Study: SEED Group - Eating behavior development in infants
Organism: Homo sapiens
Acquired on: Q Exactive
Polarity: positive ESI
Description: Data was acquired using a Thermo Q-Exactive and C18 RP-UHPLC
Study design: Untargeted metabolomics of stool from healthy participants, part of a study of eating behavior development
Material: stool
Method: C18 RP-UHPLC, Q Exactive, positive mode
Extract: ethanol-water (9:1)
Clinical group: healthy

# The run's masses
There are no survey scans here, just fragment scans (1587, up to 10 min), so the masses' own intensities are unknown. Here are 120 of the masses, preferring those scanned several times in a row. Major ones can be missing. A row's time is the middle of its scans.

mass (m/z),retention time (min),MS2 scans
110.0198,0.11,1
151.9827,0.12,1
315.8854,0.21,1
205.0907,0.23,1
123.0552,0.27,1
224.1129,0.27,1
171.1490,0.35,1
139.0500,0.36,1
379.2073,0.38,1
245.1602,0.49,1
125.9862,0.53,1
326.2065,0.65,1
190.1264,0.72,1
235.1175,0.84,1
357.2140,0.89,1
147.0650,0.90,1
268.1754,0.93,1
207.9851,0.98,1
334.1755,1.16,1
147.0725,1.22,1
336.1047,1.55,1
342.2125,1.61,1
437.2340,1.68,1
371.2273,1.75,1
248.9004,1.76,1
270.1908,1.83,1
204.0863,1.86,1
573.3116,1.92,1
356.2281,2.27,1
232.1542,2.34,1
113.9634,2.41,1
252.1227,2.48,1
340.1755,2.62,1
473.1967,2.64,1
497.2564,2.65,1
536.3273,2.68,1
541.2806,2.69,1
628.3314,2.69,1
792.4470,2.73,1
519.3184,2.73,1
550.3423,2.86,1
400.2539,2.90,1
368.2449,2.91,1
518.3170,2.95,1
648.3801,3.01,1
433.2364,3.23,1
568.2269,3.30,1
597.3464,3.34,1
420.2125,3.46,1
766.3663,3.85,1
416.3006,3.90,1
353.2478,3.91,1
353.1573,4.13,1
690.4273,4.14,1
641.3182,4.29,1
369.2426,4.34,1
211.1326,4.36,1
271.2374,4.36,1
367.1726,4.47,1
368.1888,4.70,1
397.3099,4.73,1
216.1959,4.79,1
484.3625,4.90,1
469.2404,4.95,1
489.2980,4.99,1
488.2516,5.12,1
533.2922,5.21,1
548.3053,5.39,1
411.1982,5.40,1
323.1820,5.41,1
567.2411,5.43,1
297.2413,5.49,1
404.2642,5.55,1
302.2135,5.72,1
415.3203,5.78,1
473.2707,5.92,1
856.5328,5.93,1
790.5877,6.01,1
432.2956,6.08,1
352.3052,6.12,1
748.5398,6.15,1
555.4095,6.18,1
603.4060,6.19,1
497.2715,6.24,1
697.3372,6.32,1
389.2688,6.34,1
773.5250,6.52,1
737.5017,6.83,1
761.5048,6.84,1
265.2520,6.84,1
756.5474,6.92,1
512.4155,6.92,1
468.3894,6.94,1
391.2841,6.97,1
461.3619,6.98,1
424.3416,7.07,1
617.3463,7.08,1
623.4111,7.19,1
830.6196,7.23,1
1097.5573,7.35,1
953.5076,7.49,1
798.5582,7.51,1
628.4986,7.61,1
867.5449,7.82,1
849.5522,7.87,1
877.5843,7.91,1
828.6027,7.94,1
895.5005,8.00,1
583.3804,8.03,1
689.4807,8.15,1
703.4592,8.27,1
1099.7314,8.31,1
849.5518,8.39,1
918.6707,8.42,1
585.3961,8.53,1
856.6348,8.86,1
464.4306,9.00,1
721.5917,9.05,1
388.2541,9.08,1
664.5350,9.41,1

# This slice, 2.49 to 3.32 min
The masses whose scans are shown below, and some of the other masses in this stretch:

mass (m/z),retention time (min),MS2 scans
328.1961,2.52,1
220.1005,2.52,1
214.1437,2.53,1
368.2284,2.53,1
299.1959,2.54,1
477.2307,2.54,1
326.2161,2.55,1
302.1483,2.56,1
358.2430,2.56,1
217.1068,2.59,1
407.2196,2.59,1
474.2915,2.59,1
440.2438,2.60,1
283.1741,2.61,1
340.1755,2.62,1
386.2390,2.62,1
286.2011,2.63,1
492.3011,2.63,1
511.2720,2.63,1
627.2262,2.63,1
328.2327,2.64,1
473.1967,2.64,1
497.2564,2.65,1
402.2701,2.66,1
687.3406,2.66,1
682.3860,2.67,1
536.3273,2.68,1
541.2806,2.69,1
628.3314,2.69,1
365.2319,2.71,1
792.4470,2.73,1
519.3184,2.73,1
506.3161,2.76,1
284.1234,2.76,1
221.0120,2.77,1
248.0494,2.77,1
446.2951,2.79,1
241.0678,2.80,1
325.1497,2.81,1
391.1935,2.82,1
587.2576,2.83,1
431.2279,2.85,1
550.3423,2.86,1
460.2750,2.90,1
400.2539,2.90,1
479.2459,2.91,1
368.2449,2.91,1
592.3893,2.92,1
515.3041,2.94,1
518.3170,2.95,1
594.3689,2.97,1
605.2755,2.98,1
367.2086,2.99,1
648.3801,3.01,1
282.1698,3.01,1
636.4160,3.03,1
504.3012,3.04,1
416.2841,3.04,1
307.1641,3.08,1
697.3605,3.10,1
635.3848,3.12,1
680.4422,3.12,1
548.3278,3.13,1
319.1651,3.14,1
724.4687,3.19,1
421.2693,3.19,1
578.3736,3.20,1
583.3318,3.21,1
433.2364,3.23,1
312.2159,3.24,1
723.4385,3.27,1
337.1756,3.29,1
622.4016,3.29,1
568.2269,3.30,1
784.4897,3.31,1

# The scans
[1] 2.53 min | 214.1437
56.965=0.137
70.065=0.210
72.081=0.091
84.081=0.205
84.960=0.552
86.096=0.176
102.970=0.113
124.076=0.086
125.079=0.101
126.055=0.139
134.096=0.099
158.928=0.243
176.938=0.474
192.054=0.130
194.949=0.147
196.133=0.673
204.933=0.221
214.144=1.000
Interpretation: The ion is C11H20NO3+.

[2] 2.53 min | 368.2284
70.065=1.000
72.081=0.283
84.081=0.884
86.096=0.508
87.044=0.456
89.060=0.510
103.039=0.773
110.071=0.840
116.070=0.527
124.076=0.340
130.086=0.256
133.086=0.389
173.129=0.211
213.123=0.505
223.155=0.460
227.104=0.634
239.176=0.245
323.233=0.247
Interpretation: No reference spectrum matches. Ranked ion formulas (unconfirmed): C17H30N5O4+, score 0.33. By mass alone: 130.086 C6H12NO2+, 124.076 C7H10NO+, 116.070 C5H10NO2+, 110.071 C5H8N3+, 103.039 C4H7O3+, 89.060 C4H9O2+, 87.044 C4H7O2+, 86.096 C5H12N+, 84.081 C5H10N+, 72.081 C4H10N+, 70.065 C4H8N+. Possible markers: 110.071 (histidine immonium), 89.060 (polyethylene glycol unit), 86.096 (leucine or isoleucine immonium).

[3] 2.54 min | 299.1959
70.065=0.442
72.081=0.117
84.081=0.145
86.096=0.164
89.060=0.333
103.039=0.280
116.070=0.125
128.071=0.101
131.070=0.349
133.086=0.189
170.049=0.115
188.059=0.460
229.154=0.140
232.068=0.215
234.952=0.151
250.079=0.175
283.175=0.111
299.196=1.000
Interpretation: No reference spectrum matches. No formula scored well. By mass alone: 131.070 C6H11O3+, 128.071 C6H10NO2+, 116.070 C5H10NO2+, 103.039 C4H7O3+, 89.060 C4H9O2+, 86.096 C5H12N+, 84.081 C5H10N+, 72.081 C4H10N+, 70.065 C4H8N+. Possible markers: 89.060 (polyethylene glycol unit), 86.096 (leucine or isoleucine immonium), 84.081 (lysine or pipecolate immonium).

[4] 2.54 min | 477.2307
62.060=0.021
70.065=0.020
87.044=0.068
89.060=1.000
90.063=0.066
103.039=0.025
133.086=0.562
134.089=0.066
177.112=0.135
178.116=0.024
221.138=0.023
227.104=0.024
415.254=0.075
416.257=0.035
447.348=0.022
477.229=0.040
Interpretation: The ion is C21H34N4NaO7+. Another ion of the same compound would help confirm this. (p = 0.95).
Annotated peaks:
- 477.229: precursor
- 177.112: C8H17O4+
- 89.060: C4H9O2+
- 87.044: C4H7O2+

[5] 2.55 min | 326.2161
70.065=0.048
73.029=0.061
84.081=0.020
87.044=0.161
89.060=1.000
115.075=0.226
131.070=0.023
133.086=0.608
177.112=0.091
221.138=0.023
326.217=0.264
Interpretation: Ion C14H32NO7+, likely [M+NH4]+ of C14H28O7; structure open. (p = 0.93).
Annotated peaks:
- 326.217: precursor
- 177.112: C8H17O4+ (C6H15NO3 lost)
- 115.075: C6H11O2+
- 89.060: C4H9O2+
- 87.044: C4H7O2+
- 73.029: C3H5O2+
Chance of each structure:
- 45% 21-Crown-7, C1COCCOCCOCCOCCOCCOCCO1 as [M+NH4]+
- 12% C=COCCOCCOCCOCCOCCOCCO as [M+NH4]+
- 7% 2-methyl-1,3,6,9,12,15,18-heptaoxacycloicosane, CC1OCCOCCOCCOCCOCCOCCO1 as [M+NH4]+
- 3% NCCOCCOCCOCCOCCOCCOCCO as [M+H]+
- 33% other

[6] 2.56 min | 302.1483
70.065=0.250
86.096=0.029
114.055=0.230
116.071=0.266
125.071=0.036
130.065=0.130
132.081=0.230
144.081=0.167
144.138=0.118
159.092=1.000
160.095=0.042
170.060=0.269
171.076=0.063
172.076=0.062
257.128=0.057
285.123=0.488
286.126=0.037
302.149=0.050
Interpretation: Level 3: C16H19N3O3 | [M+H]+ | trp-pro or isomer | NC(Cc1c[nH]c2ccccc12)C(=O)N1CCCC1C(=O)O. (Organic acids and derivatives > Carboxylic acids and derivatives).
Annotated peaks:
- 302.149: precursor
- 285.123: C16H17N2O3+ (NH3 lost)
- 257.128: C15H17N2O2+ (CH3NO lost)
- 170.060: C11H8NO+ (C5H12N2O2 lost)
- 159.092: C10H11N2+ (C6H9NO3 lost)
- 144.081: C10H10N+ (C6H10N2O3 lost)
- 132.081: C9H10N+ (C7H10N2O3 lost)

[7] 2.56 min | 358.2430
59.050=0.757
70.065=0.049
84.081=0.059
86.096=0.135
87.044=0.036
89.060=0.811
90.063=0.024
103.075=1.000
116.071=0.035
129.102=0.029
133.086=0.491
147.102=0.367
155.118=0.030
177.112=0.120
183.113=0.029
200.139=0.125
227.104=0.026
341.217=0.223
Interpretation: Likely COCCOCCOCCOCCOCCOCCOCCO (C15H32O8, [M+NH4]+). (p = 0.78). Likely class: Organooxygen compounds.
Annotated peaks:
- 341.217: C15H33O8+ (NH3 lost)
- 177.112: C8H17O4+
- 147.102: C7H15O3+ (*CCOCCOCCOC)
- 103.075: C5H11O2+ (*CCOCCOC)
- 89.060: C4H9O2+
- 59.050: C3H7O+
Chance of each structure for C15H32O8 [M+NH4]+:
- 78% COCCOCCOCCOCCOCCOCCOCCO
- 22% other

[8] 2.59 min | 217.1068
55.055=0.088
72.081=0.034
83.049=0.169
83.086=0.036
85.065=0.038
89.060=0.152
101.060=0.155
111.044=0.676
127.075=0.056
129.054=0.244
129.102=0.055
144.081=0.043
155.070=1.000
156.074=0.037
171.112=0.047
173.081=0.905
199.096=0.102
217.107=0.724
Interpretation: [M+H]+ of C10H16O5; best candidate, uncertain: Lactone G (AA-DEG), O=C1CCCCC(=O)OCCOCCO1. (p = 0.62).
Annotated peaks:
- 217.107: precursor
- 199.096: C10H15O4+ (H2O lost)
- 173.081: C8H13O4+ (C2H4O lost)
- 155.070: C8H11O3+ (C2H6O2 lost)
- 129.054: C6H9O3+ (C4H8O2 lost)
- 127.075: C7H11O2+ (C3H6O3 lost)
- 111.044: C6H7O2+ (C4H10O3 lost)
- 101.060: C5H9O2+ (C5H8O3 lost)
- 89.060: C4H9O2+ (C6H8O3 lost)
- 83.049: C5H7O+ (C5H10O4 lost)
- 55.055: C4H7+ (C6H10O5 lost)
Chance of each structure for C10H16O5 [M+H]+:
- 62% Lactone G (AA-DEG), O=C1CCCCC(=O)OCCOCCO1
- 38% other

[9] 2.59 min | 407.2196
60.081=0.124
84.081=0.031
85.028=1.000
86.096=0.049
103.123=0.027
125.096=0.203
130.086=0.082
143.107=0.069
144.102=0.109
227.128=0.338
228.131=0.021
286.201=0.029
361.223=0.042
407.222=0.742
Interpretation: Ion C18H35N2O6S+, likely [M+H]+ of C18H34N2O6S; structure open. (p = 0.91).
Annotated peaks:
- 407.222: precursor
- 227.128: C12H19O4+ (C6H16N2O2S lost)
- 144.102: C7H14NO2+
- 143.107: C8H15O2+
- 130.086: C6H12NO2+
- 125.096: C8H13O+
- 86.096: C5H12N+
- 85.028: C4H5O2+
- 60.081: C3H10N+
Chance of each structure for C18H34N2O6S [M+H]+:
- 19% CCCCCC(CC(=O)OC(CC(=O)[O-])C[N+](C)(C)C)SCC(N)C(=O)O (in silico)
- 81% other

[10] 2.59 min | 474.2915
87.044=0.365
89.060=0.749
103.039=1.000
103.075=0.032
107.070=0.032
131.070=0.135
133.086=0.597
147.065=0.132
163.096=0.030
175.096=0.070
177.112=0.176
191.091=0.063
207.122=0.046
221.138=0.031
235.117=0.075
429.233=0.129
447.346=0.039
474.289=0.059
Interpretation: Ion C20H44NO11+, likely [M+NH4]+ of C20H40O11; structure open. (p = 0.98).
Annotated peaks:
- 474.289: precursor
- 429.233: C18H37O11+ (C2H7N lost)
- 235.117: C10H19O6+
- 207.122: C9H19O5+
- 191.091: C8H15O5+
- 177.112: C8H17O4+
- 175.096: C8H15O4+
- 147.065: C6H11O4+
- 131.070: C6H11O3+
- 103.039: C4H7O3+
- 89.060: C4H9O2+
- 87.044: C4H7O2+
Chance of each structure for C20H40O11 [M+NH4]+:
- 19% CCOC(=O)COCCOCCOCCOCCOCCOCCOCCOCCO (in silico)
- 81% other

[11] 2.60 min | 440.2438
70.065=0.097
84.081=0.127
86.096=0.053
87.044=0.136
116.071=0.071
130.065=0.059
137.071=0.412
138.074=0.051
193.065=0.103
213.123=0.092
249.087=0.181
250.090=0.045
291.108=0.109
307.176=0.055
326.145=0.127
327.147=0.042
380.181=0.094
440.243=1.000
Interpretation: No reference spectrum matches. No formula scored well. By mass alone: 137.071 C7H9N2O+, 130.065 C9H8N+, 116.071 C5H10NO2+, 87.044 C4H7O2+, 86.096 C5H12N+, 84.081 C5H10N+, 70.065 C4H8N+. Possible markers: 84.081 (lysine or pipecolate immonium), 70.065 (proline immonium).

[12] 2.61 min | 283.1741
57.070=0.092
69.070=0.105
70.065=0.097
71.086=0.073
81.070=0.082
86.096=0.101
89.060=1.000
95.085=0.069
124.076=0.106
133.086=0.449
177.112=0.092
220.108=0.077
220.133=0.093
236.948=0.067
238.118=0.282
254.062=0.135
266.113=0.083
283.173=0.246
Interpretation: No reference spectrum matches. No formula scored well. By mass alone: 95.085 C7H11+, 89.060 C4H9O2+, 86.096 C5H12N+, 81.070 C6H9+, 71.086 C5H11+, 70.065 C4H8N+, 69.070 C5H9+, 57.070 C4H9+. Possible markers: 89.060 (polyethylene glycol unit).

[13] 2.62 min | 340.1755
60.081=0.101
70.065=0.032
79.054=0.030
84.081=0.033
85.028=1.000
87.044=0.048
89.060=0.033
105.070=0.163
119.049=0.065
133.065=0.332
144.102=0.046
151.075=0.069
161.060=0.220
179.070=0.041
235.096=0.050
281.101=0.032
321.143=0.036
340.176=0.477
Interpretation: A weak lead: CAR 10:4;O2, C17H25NO6, [M+H]+. (p = 0.53).
Annotated peaks:
- 340.176: precursor
- 235.096: C13H15O4+ (C4H11NO2 lost)
- 179.070: C10H11O3+ (C7H15NO3 lost)
- 161.060: C10H9O2+ (C7H17NO4 lost)
- 151.075: C9H11O2+ (C8H15NO4 lost)
- 144.102: C7H14NO2+ (C10H12O4 lost)
- 133.065: C9H9O+
- 119.049: C8H7O+
- 105.070: C8H9+
- 87.044: C4H7O2+
- 85.028: C4H5O2+
- 60.081: C3H10N+

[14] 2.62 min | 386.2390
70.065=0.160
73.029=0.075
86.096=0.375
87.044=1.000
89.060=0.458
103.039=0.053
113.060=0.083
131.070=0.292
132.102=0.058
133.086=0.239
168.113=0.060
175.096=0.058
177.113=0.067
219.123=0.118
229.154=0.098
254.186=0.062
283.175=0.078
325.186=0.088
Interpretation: The ion is C16H36NO9+. (p = 0.95).
Annotated peaks:
- 325.186: C14H29O8+ (C2H7NO lost)
- 283.175: C12H27O7+ (C4H9NO2 lost)
- 177.113: C8H17O4+
- 175.096: C8H15O4+
- 131.070: C6H11O3+
- 113.060: C6H9O2+
- 103.039: C4H7O3+
- 89.060: C4H9O2+
- 87.044: C4H7O2+
- 73.029: C3H5O2+

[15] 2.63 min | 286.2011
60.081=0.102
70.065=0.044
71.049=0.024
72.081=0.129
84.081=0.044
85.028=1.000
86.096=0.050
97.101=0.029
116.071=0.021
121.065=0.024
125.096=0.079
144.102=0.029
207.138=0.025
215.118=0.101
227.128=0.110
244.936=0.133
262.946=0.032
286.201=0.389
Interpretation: acylcarnitine; CAR 8:1; C15H27NO4; [M+H]+. The chain is known only by its carbons and double bonds.
Annotated peaks:
- 286.201: precursor
- 227.128: C12H19O4+ (C3H9N lost)
- 125.096: C8H13O+ (C7H15NO3 lost)
- 86.096: C5H12N+
- 85.028: C4H5O2+
- 84.081: C5H10N+
- 72.081: C4H10N+
- 70.065: C4H8N+
- 60.081: C3H10N+

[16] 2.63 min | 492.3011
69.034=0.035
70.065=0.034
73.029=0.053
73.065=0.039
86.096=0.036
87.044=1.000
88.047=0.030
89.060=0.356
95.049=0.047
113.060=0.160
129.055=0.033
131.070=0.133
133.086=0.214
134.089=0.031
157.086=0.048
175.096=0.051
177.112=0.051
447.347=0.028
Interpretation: Tentatively OCCOCCOCCOCCOCCOOCCOCCOCCOCCOCCO or a related isomer (C20H42O12, [M+NH4]+). (p = 0.52). Likely class: Organooxygen compounds.
Annotated peaks:
- 177.112: C8H17O4+
- 175.096: C8H15O4+
- 157.086: C8H13O3+
- 131.070: C6H11O3+
- 113.060: C6H9O2+
- 95.049: C6H7O+
- 89.060: C4H9O2+
- 87.044: C4H7O2+
- 73.029: C3H5O2+
Chance of each structure for C20H42O12 [M+NH4]+:
- 20% OCCOCCOCCOCCOCCOOCCOCCOCCOCCOCCO
- 80% other

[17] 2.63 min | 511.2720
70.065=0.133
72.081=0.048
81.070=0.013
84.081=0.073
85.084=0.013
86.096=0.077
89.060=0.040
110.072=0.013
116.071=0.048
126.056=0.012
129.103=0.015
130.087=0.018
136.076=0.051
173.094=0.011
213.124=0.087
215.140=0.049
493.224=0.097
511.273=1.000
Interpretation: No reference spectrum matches. No formula scored well. By mass alone: 136.076 C8H10NO+, 130.087 C6H12NO2+, 129.103 C6H13N2O+, 126.056 C6H8NO2+, 116.071 C5H10NO2+, 89.060 C4H9O2+, 86.096 C5H12N+, 84.081 C5H10N+, 81.070 C6H9+, 72.081 C4H10N+, 70.065 C4H8N+. Possible markers: 136.076 (tyrosine immonium), 89.060 (polyethylene glycol unit), 86.096 (leucine or isoleucine immonium).

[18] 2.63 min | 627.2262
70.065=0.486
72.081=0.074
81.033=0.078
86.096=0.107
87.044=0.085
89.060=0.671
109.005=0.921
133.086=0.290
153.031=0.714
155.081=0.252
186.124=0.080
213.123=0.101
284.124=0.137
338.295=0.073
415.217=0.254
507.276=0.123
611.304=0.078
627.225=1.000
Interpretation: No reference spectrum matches. No formula scored well. By mass alone: 89.060 C4H9O2+, 87.044 C4H7O2+, 86.096 C5H12N+, 81.033 C5H5O+, 72.081 C4H10N+, 70.065 C4H8N+. Possible markers: 89.060 (polyethylene glycol unit), 70.065 (proline immonium).

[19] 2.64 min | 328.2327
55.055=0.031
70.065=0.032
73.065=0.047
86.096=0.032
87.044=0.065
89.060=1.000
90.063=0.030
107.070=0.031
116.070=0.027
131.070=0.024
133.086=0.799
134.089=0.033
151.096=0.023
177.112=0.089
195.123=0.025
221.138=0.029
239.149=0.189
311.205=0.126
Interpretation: Ion C14H34NO7+, likely [M+NH4]+ of C14H30O7; structure open. (p = 0.93). Likely class: Organooxygen compounds.
Annotated peaks:
- 311.205: C14H31O7+ (NH3 lost)
- 239.149: C10H23O6+ (C4H11NO lost)
- 177.112: C8H17O4+
- 89.060: C4H9O2+
- 87.044: C4H7O2+
- 73.065: C4H9O+
Chance of each structure for C14H30O7 [M+NH4]+:
- 48% CCOCCOCCOCCOCCOCCOCCO
- 3% CCC(O)COCCOCCOCCOCCOCCO
- 49% other

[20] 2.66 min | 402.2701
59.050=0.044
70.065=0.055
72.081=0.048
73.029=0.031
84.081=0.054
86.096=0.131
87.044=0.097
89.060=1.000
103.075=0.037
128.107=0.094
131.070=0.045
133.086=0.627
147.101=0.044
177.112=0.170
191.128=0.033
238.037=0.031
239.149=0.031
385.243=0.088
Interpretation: Ion C17H40NO9+, likely [M+NH4]+ of C17H36O9; structure open. (p = 0.95). Likely class: Organooxygen compounds.
Annotated peaks:
- 385.243: C17H37O9+ (NH3 lost)
- 177.112: C8H17O4+
- 147.101: C7H15O3+
- 131.070: C6H11O3+
- 89.060: C4H9O2+
- 87.044: C4H7O2+
- 59.050: C3H7O+
Chance of each structure for C17H36O9 [M+NH4]+:
- 23% COCCOCCOCCOCCOCCOCCOCCOCCO
- 6% OCCOCCOCCOCCCOCCOCCOCCOCCO (in silico)
- 3% OCCOCCOCCCOCCOCCOCCOCCOCCO (in silico)
- 68% other

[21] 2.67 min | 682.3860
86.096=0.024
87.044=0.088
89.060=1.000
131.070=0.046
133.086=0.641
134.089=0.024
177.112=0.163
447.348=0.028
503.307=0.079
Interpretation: Ion C28H60NO17+, likely [M+NH4]+ of C28H56O17; structure open. (p = 0.94). Likely class: Organooxygen compounds.
Annotated peaks:
- 503.307: C22H47O12+ (C6H13NO5 lost)
- 177.112: C8H17O4+
- 131.070: C6H11O3+
- 89.060: C4H9O2+
- 87.044: C4H7O2+
Chance of each structure for C28H56O17 [M+NH4]+:
- 16% OCCOCCOCCOCCOCCOCCOCCOCCOCCOCCOCCOC1OC(CO)C(O)C(O)C1O (in silico)
- 84% other

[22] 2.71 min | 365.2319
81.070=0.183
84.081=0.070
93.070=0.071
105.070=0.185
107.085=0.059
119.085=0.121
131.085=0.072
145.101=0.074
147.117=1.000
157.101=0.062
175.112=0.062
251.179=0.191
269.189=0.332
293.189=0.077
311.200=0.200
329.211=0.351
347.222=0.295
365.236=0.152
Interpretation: The ion is C21H33O5+. (p = 1.00).
Annotated peaks:
- 365.236: precursor
- 347.222: C21H31O4+ (H2O lost)
- 329.211: C21H29O3+ (2 H2O lost)
- 311.200: C21H27O2+ (3 H2O lost)
- 293.189: C21H25O+
- 269.189: C19H25O+
- 251.179: C19H23+
- 175.112: C12H15O+ (C9H18O4 lost)
- 157.101: C12H13+
- 147.117: C11H15+
- 145.101: C11H13+
- 131.085: C10H11+
- 119.085: C9H11+
- 107.085: C8H11+
- 105.070: C8H9+
- 93.070: C7H9+
- 81.070: C6H9+

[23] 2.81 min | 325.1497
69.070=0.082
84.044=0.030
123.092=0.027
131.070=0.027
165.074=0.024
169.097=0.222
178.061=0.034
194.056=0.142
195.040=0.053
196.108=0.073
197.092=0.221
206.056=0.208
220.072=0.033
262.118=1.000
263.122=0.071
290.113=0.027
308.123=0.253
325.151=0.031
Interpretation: The ion is C14H21N4O5+. (p = 0.97). Likely class: Carboxylic acids and derivatives.
Annotated peaks:
- 325.151: precursor
- 308.123: C14H18N3O5+ (NH3 lost)
- 262.118: C13H16N3O3+ (CH5NO2 lost)
- 206.056: C9H8N3O3+ (C5H13NO2 lost)
- 197.092: C9H13N2O3+ (C5H8N2O2 lost)
- 196.108: C9H14N3O2+ (C5H7NO3 lost)
- 195.040: C8H7N2O4+ (C6H14N2O lost)
- 194.056: C8H8N3O3+ (C6H13NO2 lost)
- 169.097: C8H13N2O2+ (C6H8N2O3 lost)
- 69.070: C5H9+

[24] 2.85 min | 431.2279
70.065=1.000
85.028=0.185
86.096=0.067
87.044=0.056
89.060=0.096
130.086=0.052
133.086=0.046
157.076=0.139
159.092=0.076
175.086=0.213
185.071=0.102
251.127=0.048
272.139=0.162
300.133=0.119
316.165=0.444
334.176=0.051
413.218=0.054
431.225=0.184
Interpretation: Ion C22H31N4O5+, likely [M+H]+ of C22H30N4O5; structure open. (p = 0.95). Likely class: Carboxylic acids and derivatives.
Annotated peaks:
- 431.225: precursor
- 413.218: C22H29N4O4+ (H2O lost)
- 334.176: C17H24N3O4+ (C5H7NO lost)
- 316.165: C17H22N3O3+ (C5H9NO2 lost)
- 300.133: C16H18N3O3+ (C6H13NO2 lost)
- 272.139: C15H18N3O2+ (C7H13NO3 lost)
- 251.127: C14H19O4+ (C8H12N4O lost)
- 185.071: C11H9N2O+
- 175.086: C10H11N2O+
- 159.092: C10H11N2+
- 157.076: C10H9N2+
- 130.086: C6H12NO2+
- 87.044: C4H7O2+
- 86.096: C5H12N+
- 85.028: C4H5O2+
- 70.065: C4H8N+

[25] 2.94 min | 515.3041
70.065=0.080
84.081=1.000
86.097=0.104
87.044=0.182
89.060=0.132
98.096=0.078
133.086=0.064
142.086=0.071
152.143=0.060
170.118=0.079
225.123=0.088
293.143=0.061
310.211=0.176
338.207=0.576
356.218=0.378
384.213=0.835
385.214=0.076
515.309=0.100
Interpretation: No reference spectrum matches. No formula scored well. By mass alone: 170.118 C9H16NO2+, 152.143 C10H18N+, 142.086 C7H12NO2+, 98.096 C6H12N+, 89.060 C4H9O2+, 87.044 C4H7O2+, 86.097 C5H12N+, 84.081 C5H10N+, 70.065 C4H8N+. Possible markers: 84.081 (lysine or pipecolate immonium).

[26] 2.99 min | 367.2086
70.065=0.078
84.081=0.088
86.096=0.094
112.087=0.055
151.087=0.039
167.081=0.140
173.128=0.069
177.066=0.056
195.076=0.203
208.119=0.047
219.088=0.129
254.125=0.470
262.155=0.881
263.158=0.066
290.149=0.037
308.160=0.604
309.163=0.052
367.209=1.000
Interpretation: C16H27N6O4+ fits the precursor's mass; [M+H]+ of C16H26N6O4. Structure not assigned.
Annotated peaks:
- 367.209: precursor
- 308.160: C15H22N3O4+ (CH5N3 lost)
- 290.149: C15H20N3O3+ (CH7N3O lost)
- 262.155: C14H20N3O2+ (C2H7N3O2 lost)
- 254.125: C10H16N5O3+ (C6H11NO lost)
- 219.088: C10H11N4O2+ (C6H16N2O2 lost)
- 208.119: C9H14N5O+ (C7H13NO3 lost)
- 195.076: C9H11N2O3+ (C7H16N4O lost)
- 177.066: C9H9N2O2+ (C7H18N4O2 lost)
- 173.128: C8H17N2O2+ (C8H10N4O2 lost)
- 167.081: C8H11N2O2+
- 151.087: C8H11N2O+
- 112.087: C5H10N3+
- 86.096: C5H12N+
- 84.081: C5H10N+
- 70.065: C4H8N+

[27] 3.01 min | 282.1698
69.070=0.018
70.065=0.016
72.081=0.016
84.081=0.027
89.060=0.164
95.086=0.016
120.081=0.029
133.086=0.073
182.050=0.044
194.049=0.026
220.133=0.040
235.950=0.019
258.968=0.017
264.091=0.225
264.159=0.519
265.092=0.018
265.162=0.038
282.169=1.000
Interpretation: The ion is C15H24NO4+. (p = 0.99).
Annotated peaks:
- 282.169: precursor
- 264.159: C15H22NO3+ (H2O lost)
- 220.133: C13H18NO2+ (C2H6O2 lost)
- 120.081: C8H10N+ (C7H14O4 lost)
- 84.081: C5H10N+ (C10H14O4 lost)
Chance of each structure for C15H23NO4 [M+H]+:
- 25% ethyl 4-[bis(2-hydroxypropyl)amino]benzoate, CCOC(=O)c1ccc(N(CC(C)O)CC(C)O)cc1
- 75% other

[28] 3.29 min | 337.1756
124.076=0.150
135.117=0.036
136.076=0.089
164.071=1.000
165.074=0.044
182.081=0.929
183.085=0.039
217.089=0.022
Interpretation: The ion is C17H25N2O5+. Another ion of the same compound would help confirm this. (p = 0.91).
Annotated peaks:
- 182.081: C9H12NO3+ (C8H13NO2 lost)
- 164.071: C9H10NO2+ (C8H15NO3 lost)
- 136.076: C8H10NO+
- 124.076: C7H10NO+

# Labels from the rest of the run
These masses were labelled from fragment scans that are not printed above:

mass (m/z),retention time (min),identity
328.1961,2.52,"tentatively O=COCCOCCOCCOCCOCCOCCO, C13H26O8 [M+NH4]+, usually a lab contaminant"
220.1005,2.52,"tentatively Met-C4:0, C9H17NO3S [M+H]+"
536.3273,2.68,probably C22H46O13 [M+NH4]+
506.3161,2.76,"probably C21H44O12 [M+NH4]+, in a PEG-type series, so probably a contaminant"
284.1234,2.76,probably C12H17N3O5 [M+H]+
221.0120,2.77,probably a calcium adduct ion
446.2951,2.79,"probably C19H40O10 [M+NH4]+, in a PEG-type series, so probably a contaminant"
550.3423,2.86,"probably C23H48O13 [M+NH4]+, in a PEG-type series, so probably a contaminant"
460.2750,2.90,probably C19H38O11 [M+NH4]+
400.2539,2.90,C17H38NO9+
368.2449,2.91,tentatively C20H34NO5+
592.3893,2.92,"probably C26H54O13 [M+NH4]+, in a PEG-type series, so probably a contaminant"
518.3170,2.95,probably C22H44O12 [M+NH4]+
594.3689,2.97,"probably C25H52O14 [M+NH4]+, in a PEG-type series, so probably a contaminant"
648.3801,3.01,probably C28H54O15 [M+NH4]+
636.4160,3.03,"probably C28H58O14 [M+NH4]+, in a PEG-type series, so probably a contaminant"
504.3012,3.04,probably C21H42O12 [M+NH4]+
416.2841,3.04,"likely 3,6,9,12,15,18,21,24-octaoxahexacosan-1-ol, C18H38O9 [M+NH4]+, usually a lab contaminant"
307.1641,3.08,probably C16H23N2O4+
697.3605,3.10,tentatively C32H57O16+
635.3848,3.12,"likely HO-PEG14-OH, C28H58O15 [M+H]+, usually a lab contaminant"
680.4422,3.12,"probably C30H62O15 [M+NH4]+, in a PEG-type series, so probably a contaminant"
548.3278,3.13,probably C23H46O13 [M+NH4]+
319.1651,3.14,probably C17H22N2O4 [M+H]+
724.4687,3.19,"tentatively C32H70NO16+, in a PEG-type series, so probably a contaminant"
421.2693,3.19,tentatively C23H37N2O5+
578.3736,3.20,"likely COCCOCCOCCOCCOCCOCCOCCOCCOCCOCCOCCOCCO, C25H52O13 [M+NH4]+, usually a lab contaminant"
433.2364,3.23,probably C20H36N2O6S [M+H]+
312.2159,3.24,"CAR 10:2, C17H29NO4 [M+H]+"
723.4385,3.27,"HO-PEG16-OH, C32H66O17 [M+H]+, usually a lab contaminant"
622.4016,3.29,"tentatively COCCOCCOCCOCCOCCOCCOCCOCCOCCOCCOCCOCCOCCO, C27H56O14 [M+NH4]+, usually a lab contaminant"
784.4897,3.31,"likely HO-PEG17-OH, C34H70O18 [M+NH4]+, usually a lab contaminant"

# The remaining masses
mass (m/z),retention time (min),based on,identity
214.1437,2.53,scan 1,probably C11H20NO3+
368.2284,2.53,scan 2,unlabelled
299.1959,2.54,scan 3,unlabelled
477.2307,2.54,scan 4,probably C21H34N4NaO7+
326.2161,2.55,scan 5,probably C14H28O7 [M+NH4]+
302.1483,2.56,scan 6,"tentatively trp-pro or an isomer, C16H19N3O3 [M+H]+"
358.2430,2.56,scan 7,"likely COCCOCCOCCOCCOCCOCCOCCO, C15H32O8 [M+NH4]+, usually a lab contaminant"
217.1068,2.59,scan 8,"tentatively Lactone G (AA-DEG), C10H16O5 [M+H]+, usually a lab contaminant"
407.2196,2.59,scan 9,probably C18H34N2O6S [M+H]+
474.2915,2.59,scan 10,probably C20H40O11 [M+NH4]+
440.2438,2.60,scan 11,unlabelled
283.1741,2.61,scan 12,unlabelled
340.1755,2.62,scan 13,"tentatively CAR 10:4;O2, C17H25NO6 [M+H]+"
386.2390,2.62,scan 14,C16H36NO9+
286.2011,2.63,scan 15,"CAR 8:1, C15H27NO4 [M+H]+"
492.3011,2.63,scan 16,"tentatively OCCOCCOCCOCCOCCOOCCOCCOCCOCCOCCO or an isomer, C20H42O12 [M+NH4]+, usually a lab contaminant"
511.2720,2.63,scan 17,unlabelled
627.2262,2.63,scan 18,unlabelled
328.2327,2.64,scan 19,probably C14H30O7 [M+NH4]+
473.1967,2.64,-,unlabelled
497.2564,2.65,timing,"probably [M+Na]+ of the molecule that gives 492.3011 (tentatively OCCOCCOCCOCCOCCOOCCOCCOCCOCCOCCO or an isomer), usually a lab contaminant"
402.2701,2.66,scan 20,"probably C17H36O9 [M+NH4]+, in a PEG-type series, so probably a contaminant"
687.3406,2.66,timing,probably [M+Na]+ of the molecule that gives 682.3860 (C28H56O17)
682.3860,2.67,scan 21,probably C28H56O17 [M+NH4]+
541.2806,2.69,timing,probably [M+Na]+ of the molecule that gives 536.3273 (C22H46O13)
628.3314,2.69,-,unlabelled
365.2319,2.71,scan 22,C21H33O5+
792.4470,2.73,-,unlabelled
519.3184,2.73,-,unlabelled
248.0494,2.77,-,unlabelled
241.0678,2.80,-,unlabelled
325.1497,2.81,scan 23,C14H21N4O5+
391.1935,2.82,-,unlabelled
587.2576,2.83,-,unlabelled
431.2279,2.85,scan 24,probably C22H30N4O5 [M+H]+
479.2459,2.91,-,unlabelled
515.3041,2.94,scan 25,unlabelled
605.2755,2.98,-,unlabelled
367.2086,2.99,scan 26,probably C16H26N6O4 [M+H]+
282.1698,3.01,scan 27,C15H24NO4+
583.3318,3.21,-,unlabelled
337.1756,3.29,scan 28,probably C17H25N2O5+
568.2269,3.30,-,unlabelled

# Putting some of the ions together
- At 2.63 min, 2 masses probably come from one molecule, tentatively OCCOCCOCCOCCOCCOOCCOCCOCCOCCOCCO or an isomer (C20H42O12), usually a lab contaminant: 492.3011 [M+NH4]+ and 497.2564 [M+Na]+.
- At 2.67 min, 2 masses probably come from one molecule, C28H56O17: 682.3860 [M+NH4]+ and 687.3406 [M+Na]+.
- At 2.68 min, 2 masses probably come from one molecule, C22H46O13: 536.3273 [M+NH4]+ and 541.2806 [M+Na]+.